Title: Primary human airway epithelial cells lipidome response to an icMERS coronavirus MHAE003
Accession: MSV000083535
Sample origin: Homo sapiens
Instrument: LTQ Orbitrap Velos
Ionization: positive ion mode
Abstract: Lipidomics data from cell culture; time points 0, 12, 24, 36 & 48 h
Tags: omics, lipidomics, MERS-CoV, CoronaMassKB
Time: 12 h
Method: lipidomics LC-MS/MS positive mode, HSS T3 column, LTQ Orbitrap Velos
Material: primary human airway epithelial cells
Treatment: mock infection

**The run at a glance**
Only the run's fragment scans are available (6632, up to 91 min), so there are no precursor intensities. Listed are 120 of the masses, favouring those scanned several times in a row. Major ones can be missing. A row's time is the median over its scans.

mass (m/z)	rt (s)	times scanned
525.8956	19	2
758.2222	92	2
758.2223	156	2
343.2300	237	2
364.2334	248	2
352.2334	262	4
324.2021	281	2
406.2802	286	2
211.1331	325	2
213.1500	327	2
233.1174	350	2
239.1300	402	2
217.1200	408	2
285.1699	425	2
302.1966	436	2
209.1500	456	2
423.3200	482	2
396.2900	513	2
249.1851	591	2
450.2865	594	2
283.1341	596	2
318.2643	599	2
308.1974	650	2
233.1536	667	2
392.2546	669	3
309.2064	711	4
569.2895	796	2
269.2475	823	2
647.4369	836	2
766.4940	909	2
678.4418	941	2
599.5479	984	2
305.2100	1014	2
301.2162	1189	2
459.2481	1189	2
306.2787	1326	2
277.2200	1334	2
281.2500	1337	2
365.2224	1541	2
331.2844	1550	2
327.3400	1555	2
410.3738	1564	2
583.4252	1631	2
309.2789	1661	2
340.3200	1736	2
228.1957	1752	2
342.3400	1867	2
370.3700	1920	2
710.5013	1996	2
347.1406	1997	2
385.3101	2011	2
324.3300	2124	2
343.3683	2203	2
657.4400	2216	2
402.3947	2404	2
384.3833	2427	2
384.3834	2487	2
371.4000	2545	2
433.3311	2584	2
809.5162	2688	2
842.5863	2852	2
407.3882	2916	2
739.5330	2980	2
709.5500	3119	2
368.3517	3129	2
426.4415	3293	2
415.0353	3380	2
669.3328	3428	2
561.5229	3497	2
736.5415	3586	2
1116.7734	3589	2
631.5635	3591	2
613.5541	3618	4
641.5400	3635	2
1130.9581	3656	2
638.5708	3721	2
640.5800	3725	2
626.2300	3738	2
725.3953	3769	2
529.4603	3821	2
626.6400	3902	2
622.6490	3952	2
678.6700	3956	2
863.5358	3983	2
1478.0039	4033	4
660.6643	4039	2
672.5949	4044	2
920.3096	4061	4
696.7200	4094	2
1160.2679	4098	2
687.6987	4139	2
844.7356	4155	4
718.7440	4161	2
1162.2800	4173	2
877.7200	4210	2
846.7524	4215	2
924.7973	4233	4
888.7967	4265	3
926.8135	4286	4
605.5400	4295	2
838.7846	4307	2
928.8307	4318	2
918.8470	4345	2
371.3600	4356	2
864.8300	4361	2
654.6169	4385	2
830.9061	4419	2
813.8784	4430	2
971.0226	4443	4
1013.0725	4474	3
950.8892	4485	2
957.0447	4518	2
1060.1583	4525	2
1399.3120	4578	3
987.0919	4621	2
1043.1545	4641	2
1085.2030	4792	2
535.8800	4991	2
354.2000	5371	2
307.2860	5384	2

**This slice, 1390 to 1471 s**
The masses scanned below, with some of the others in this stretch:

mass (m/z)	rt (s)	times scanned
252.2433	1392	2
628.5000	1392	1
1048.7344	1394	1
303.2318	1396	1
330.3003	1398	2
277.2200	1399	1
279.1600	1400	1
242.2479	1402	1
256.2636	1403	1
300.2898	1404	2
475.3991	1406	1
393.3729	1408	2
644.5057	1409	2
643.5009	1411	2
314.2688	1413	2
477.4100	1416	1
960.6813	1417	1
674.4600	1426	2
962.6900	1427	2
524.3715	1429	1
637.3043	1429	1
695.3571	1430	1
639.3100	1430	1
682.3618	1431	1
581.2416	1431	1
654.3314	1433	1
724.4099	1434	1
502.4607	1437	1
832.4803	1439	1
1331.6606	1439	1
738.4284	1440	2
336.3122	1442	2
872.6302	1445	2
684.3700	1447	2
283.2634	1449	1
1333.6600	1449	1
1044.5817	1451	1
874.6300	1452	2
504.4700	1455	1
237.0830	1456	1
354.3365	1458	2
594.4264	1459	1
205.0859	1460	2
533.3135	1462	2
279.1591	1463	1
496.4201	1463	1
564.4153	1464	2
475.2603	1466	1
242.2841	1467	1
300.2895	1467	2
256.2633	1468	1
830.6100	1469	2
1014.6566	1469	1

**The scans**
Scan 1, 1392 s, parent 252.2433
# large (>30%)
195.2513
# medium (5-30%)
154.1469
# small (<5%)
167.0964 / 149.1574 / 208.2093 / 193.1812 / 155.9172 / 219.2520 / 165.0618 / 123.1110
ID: Composition C15H30N3+; not identified further. This scan alone may not settle the call. Some main peaks are unassigned, so the spectrum may be mixed.

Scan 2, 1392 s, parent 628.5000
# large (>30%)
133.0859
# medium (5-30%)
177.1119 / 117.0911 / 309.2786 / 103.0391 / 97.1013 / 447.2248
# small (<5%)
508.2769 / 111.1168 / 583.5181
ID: [M+NH4]+ of C32H66O10; a weak lead is CCCCCCCCCCCCCCOCCOCCOCCOCCOCCOCCOCCOCCOCCO or something close to it. Class: Organooxygen compounds.
Peak formulas, by exact mass: m/z 97.1013 C7H13+; m/z 103.0391 C4H7O3+; m/z 111.1168 C8H15+; m/z 117.0911 C6H13O2+; m/z 133.0859 C6H13O3+; m/z 177.1119 C8H17O4+; m/z 309.2786 C20H37O2+

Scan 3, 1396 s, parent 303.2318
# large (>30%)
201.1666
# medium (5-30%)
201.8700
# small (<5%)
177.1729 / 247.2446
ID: Ion formula probably C20H31O2+. This scan alone may not settle the call. Some main peaks are unassigned, so the spectrum may be mixed.

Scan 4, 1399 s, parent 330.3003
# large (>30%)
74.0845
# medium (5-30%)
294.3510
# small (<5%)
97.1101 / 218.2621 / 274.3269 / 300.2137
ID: Composition C19H40NO3+; not identified further. This scan alone may not settle the call. Some main peaks are unassigned, so the spectrum may be mixed.

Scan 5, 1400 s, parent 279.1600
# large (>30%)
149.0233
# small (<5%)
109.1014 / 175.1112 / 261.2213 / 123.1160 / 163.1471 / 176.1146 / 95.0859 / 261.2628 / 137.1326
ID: [M+H]+ of C16H22O4; a weak lead is Dibutyl phthalate, CCCCOC(=O)c1ccccc1C(=O)OCCCC or something close to it.
Peak formulas, by exact mass: m/z 149.0233 C8H5O3+

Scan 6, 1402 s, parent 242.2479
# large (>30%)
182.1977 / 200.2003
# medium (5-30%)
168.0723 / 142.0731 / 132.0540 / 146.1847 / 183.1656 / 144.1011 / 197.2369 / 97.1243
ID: Ion formula probably C15H32NO+. This scan alone may not settle the call. Some main peaks are unassigned, so the spectrum may be mixed.

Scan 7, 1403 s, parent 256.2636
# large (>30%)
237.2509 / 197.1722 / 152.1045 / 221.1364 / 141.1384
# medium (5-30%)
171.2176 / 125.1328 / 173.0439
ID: Ion formula probably C16H34NO+. Some main peaks are unassigned, so the spectrum may be mixed.

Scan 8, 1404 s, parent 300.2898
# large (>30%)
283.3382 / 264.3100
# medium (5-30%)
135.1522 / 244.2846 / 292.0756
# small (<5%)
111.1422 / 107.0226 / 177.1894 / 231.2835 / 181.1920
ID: Composition C18H38NO2+; not identified further. Some main peaks are unassigned, so the spectrum may be mixed.

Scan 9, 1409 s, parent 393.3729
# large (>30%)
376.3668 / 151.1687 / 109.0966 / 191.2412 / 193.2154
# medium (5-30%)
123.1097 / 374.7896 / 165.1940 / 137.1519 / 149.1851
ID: Ion formula probably C26H49O2+. This scan alone may not settle the call. Some main peaks are unassigned, so the spectrum may be mixed.

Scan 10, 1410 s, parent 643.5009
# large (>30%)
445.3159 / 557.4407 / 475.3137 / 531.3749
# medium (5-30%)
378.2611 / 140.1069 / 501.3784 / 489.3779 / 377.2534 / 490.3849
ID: Likely inorganic or metal-containing ion. This scan alone may not settle the call.

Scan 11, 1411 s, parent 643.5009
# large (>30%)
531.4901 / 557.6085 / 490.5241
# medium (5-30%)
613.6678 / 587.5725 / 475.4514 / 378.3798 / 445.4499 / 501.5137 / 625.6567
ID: Likely inorganic or metal-containing ion. This scan alone may not settle the call.

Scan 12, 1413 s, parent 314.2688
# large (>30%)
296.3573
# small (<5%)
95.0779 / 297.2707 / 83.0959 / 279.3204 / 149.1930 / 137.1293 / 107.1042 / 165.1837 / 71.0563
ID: Ion formula probably C18H36NO3+. Some main peaks are unassigned, so the spectrum may be mixed.

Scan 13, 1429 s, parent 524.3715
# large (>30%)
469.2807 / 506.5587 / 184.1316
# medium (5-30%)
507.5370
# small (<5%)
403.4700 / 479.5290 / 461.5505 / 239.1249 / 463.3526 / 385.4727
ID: Ion formula probably C26H55NO7P+. This scan alone may not settle the call. Some main peaks are unassigned, so the spectrum may be mixed.

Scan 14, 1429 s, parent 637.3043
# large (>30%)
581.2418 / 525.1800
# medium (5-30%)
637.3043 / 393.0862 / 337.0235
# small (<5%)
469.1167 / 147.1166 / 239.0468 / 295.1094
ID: Ion formula probably C33H51O8P2+. Another ion of the same compound would help confirm this.
Peak formulas, by exact mass: m/z 337.0235 C11H15O8P2+; m/z 393.0862 C15H23O8P2+; m/z 525.1800 C25H35O8P2+; m/z 581.2418 C29H43O8P2+ (loss of C4H8); m/z 637.3043 precursor

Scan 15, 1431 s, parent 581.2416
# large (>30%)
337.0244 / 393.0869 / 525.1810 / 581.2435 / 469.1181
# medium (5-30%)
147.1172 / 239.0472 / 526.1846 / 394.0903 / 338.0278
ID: Precursor loses C4H8 to 525.1810. Fragments with one fitting formula: 147.1172 C11H15+.

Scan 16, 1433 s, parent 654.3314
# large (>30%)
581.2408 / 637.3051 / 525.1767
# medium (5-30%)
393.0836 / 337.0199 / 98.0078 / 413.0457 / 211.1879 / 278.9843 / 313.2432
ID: Ion formula probably C33H54NO8P2+.
Possible structures for C33H50O8P2 [M+NH4]+ (probability): CC(C)(C)c1ccc(OP2(=O)OCC3(CO2)COP(=O)(Oc2ccc(C(C)(C)C)cc2C(C)(C)C)OC3)c(C(C)(C)C)c1: 0.33; not listed: 0.67
Peak formulas, by exact mass: m/z 393.0836 C15H23O8P2+; m/z 525.1767 C25H35O8P2+; m/z 581.2408 C29H43O8P2+ (loss of C4H11N); m/z 637.3051 C33H51O8P2+ (loss of NH3)

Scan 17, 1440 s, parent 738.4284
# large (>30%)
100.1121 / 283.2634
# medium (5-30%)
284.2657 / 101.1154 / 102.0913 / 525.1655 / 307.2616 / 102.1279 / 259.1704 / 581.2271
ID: Fragments with one fitting formula: 102.1279 C6H16N+, 100.1121 C6H14N+. Ranked ion formulas (unconfirmed): C35H64NO15+ 0.08.

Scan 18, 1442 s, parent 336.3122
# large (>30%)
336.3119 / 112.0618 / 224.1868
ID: Tentatively CC(C)(C)CC(C)(C)Nc1ncnc(NC(C)(C)CC(C)(C)C)n1 (C19H37N5, [M+H]+).
Possible structures for C19H37N5 [M+H]+ (probability): CC(C)(C)CC(C)(C)Nc1ncnc(NC(C)(C)CC(C)(C)C)n1: 0.51; 2-N,4-N-bis(2-ethylhexyl)-1,3,5-triazine-2,4-diamine, CCCCC(CC)CNc1ncnc(NCC(CC)CCCC)n1: 0.06; CCC(C)(C)C(C)(C)Nc1ncnc(NC(C)(C)C(C)(C)CC)n1: 0.03; not listed: 0.40
Peak formulas, by exact mass: m/z 224.1868 C11H22N5+; m/z 336.3119 precursor

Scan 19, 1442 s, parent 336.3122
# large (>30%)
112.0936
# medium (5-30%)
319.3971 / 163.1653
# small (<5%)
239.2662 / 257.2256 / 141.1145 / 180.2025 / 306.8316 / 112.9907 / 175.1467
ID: Composition C19H38N5+; not identified further. This scan alone may not settle the call. Some main peaks are unassigned, so the spectrum may be mixed.

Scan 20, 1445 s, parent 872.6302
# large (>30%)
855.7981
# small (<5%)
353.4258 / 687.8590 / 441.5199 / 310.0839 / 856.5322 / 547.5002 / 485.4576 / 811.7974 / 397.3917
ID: Composition C44H90NO15+; not identified further. This scan alone may not settle the call. Some main peaks are unassigned, so the spectrum may be mixed.

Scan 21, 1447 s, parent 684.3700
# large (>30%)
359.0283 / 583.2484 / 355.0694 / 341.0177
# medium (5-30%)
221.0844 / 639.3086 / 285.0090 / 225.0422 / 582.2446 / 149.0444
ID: Likely siloxane background ion.

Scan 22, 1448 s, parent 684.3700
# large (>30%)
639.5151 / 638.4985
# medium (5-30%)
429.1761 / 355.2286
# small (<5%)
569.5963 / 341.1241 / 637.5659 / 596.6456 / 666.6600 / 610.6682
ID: Likely siloxane background ion. This scan alone may not settle the call.

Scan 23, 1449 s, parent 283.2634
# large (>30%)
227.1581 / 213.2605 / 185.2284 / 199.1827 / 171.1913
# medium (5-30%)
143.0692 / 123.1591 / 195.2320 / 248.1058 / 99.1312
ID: Composition C18H35O2+; not identified further. This scan alone may not settle the call. Some main peaks are unassigned, so the spectrum may be mixed.

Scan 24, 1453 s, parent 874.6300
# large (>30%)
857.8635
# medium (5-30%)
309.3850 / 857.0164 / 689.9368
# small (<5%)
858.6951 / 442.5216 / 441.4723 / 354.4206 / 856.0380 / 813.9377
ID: Ion formula probably C51H89NO8P+. Some main peaks are unassigned, so the spectrum may be mixed.

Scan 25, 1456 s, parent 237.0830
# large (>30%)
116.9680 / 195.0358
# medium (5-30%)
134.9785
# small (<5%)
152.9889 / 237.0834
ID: Likely inorganic or metal-containing ion.

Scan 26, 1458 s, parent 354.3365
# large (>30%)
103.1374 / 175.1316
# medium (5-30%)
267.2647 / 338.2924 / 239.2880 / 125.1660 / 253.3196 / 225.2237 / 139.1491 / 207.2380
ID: Ion formula probably C22H44NO2+. Some main peaks are unassigned, so the spectrum may be mixed.

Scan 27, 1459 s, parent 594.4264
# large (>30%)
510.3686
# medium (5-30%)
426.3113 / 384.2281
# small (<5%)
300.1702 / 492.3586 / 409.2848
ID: Ranked ion formulas (unconfirmed): C34H61NO5P+ 0.21.

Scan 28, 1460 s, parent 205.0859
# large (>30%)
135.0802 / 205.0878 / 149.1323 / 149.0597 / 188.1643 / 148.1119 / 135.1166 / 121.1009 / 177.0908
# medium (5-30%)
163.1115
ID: Composition C12H13O3+; not identified further.

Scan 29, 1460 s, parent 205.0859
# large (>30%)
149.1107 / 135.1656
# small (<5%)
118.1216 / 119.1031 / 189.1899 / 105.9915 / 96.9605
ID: Composition C12H13O3+; not identified further. This scan alone may not settle the call. Some main peaks are unassigned, so the spectrum may be mixed.

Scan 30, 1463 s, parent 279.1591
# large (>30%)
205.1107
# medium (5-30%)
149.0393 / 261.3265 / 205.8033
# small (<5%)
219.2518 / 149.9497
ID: Composition C16H23O4+; not identified further. This scan alone may not settle the call. Some main peaks are unassigned, so the spectrum may be mixed.

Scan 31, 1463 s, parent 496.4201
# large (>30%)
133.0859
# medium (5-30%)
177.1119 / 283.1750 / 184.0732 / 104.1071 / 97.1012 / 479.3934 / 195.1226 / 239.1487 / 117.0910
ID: [M+NH4]+ of C26H54O7; a weak lead is 3,6,9,12,15,18-Hexaoxadotriacontan-1-ol, CCCCCCCCCCCCCCOCCOCCOCCOCCOCCOCCO or something close to it.
Possible structures for C26H54O7 [M+NH4]+ (probability): 3,6,9,12,15,18-Hexaoxadotriacontan-1-ol, CCCCCCCCCCCCCCOCCOCCOCCOCCOCCOCCO: 0.41; CCCCCCCCCCCCC(C)OCCOCCOCCOCCOCCOCCO (in silico): 0.07; not listed: 0.52
Peak formulas, by exact mass: m/z 97.1012 C7H13+; m/z 117.0910 C6H13O2+; m/z 195.1226 C8H19O5+; m/z 239.1487 C10H23O6+; m/z 283.1750 C12H27O7+; m/z 479.3934 C26H55O7+ (loss of NH3)

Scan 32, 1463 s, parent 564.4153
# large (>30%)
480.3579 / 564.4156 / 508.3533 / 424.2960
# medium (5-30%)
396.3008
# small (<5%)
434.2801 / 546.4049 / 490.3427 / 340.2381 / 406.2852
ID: Ion formula probably C35H54N3O3+.
Peak formulas, by exact mass: m/z 396.3008 C25H38N3O+; m/z 424.2960 C26H38N3O2+; m/z 480.3579 C30H46N3O2+ (loss of C5H8O); m/z 508.3533 C31H46N3O3+ (loss of C4H8); m/z 564.4156 precursor

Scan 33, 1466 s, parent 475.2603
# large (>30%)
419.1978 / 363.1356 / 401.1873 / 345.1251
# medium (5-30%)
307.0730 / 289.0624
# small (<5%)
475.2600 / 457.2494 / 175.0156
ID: Precursor loses C4H8 to 419.1978. Ranked ion formulas (unconfirmed): C27H40O5P+ 0.44; C26H39N2O4S+ 0.13; C29H35N2O4+ 0.12.

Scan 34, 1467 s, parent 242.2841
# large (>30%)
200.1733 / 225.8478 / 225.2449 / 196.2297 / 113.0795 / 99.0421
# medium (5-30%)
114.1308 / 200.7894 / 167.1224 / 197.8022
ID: Composition C16H36N+; not identified further. Some main peaks are unassigned, so the spectrum may be mixed.

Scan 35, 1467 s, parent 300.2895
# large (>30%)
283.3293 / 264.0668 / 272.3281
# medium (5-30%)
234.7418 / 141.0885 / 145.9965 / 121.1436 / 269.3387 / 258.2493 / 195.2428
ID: Composition C18H38NO2+; not identified further. Some main peaks are unassigned, so the spectrum may be mixed.

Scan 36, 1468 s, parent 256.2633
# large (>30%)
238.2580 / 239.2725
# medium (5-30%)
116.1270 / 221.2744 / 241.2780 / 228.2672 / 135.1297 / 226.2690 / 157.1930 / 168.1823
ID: Ion formula probably C16H34NO+. Some main peaks are unassigned, so the spectrum may be mixed.

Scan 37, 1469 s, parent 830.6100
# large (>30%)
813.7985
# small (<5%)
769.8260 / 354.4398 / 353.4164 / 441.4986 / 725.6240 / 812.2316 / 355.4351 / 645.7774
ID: Ion formula probably C42H86NO14+. The selected precursor is its M+2 isotope peak.

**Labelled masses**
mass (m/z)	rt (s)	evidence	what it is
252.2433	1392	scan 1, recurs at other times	probably C15H30N3+ (the spectrum may be mixed) (perhaps background, or a peak's tail)
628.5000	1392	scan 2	tentatively CCCCCCCCCCCCCCOCCOCCOCCOCCOCCOCCOCCOCCOCCO or an isomer, C32H66O10 [M+NH4]+, usually a lab contaminant
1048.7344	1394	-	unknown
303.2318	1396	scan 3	tentatively C20H31O2+ (the spectrum may be mixed)
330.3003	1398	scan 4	probably C19H40NO3+ (the spectrum may be mixed)
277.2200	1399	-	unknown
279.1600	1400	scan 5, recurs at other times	tentatively Dibutyl phthalate or an isomer, C16H22O4 [M+H]+, usually a lab contaminant (perhaps background, or a peak's tail)
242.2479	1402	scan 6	tentatively C15H32NO+ (the spectrum may be mixed)
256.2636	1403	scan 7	tentatively C16H34NO+ (the spectrum may be mixed)
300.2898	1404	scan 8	probably C18H38NO2+ (the spectrum may be mixed)
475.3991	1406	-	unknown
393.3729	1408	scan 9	tentatively C26H49O2+ (the spectrum may be mixed)
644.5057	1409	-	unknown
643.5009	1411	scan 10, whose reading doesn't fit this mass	unknown
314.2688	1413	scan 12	tentatively C18H36NO3+ (the spectrum may be mixed)
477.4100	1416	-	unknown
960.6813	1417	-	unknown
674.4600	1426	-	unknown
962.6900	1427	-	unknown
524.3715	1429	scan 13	tentatively C26H55NO7P+ (the spectrum may be mixed)
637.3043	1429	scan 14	tentatively C33H51O8P2+
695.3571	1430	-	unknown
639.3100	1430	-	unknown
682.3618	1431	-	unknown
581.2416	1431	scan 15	unknown
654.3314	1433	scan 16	tentatively C33H54NO8P2+
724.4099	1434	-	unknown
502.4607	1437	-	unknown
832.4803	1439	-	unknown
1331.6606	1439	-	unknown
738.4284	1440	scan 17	unknown
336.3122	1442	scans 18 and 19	tentatively CC(C)(C)CC(C)(C)Nc1ncnc(NC(C)(C)CC(C)(C)C)n1, C19H37N5 [M+H]+, usually a lab contaminant
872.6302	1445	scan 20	probably C44H90NO15+ (the spectrum may be mixed)
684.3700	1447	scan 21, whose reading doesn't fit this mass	unknown
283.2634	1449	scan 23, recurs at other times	probably C18H35O2+ (the spectrum may be mixed) (perhaps background, or a peak's tail)
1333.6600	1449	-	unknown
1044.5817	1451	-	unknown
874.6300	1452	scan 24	tentatively C51H89NO8P+ (the spectrum may be mixed)
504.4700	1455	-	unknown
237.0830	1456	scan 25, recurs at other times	probably an inorganic or metal-containing ion (perhaps background, or a peak's tail)
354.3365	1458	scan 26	tentatively C22H44NO2+ (the spectrum may be mixed)
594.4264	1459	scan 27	unknown
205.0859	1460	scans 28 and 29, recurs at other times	probably C12H13O3+ (perhaps background, or a peak's tail)
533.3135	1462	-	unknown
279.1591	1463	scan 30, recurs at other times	probably C16H23O4+ (the spectrum may be mixed) (perhaps background, or a peak's tail)
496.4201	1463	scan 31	tentatively 3,6,9,12,15,18-Hexaoxadotriacontan-1-ol or an isomer, C26H54O7 [M+NH4]+, usually a lab contaminant
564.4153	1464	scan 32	tentatively C35H54N3O3+
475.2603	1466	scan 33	unknown
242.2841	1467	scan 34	probably C16H36N+ (the spectrum may be mixed)
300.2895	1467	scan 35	probably C18H38NO2+ (the spectrum may be mixed)
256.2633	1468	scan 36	tentatively C16H34NO+ (the spectrum may be mixed)
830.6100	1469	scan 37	perhaps an isotope peak of C42H86NO14+
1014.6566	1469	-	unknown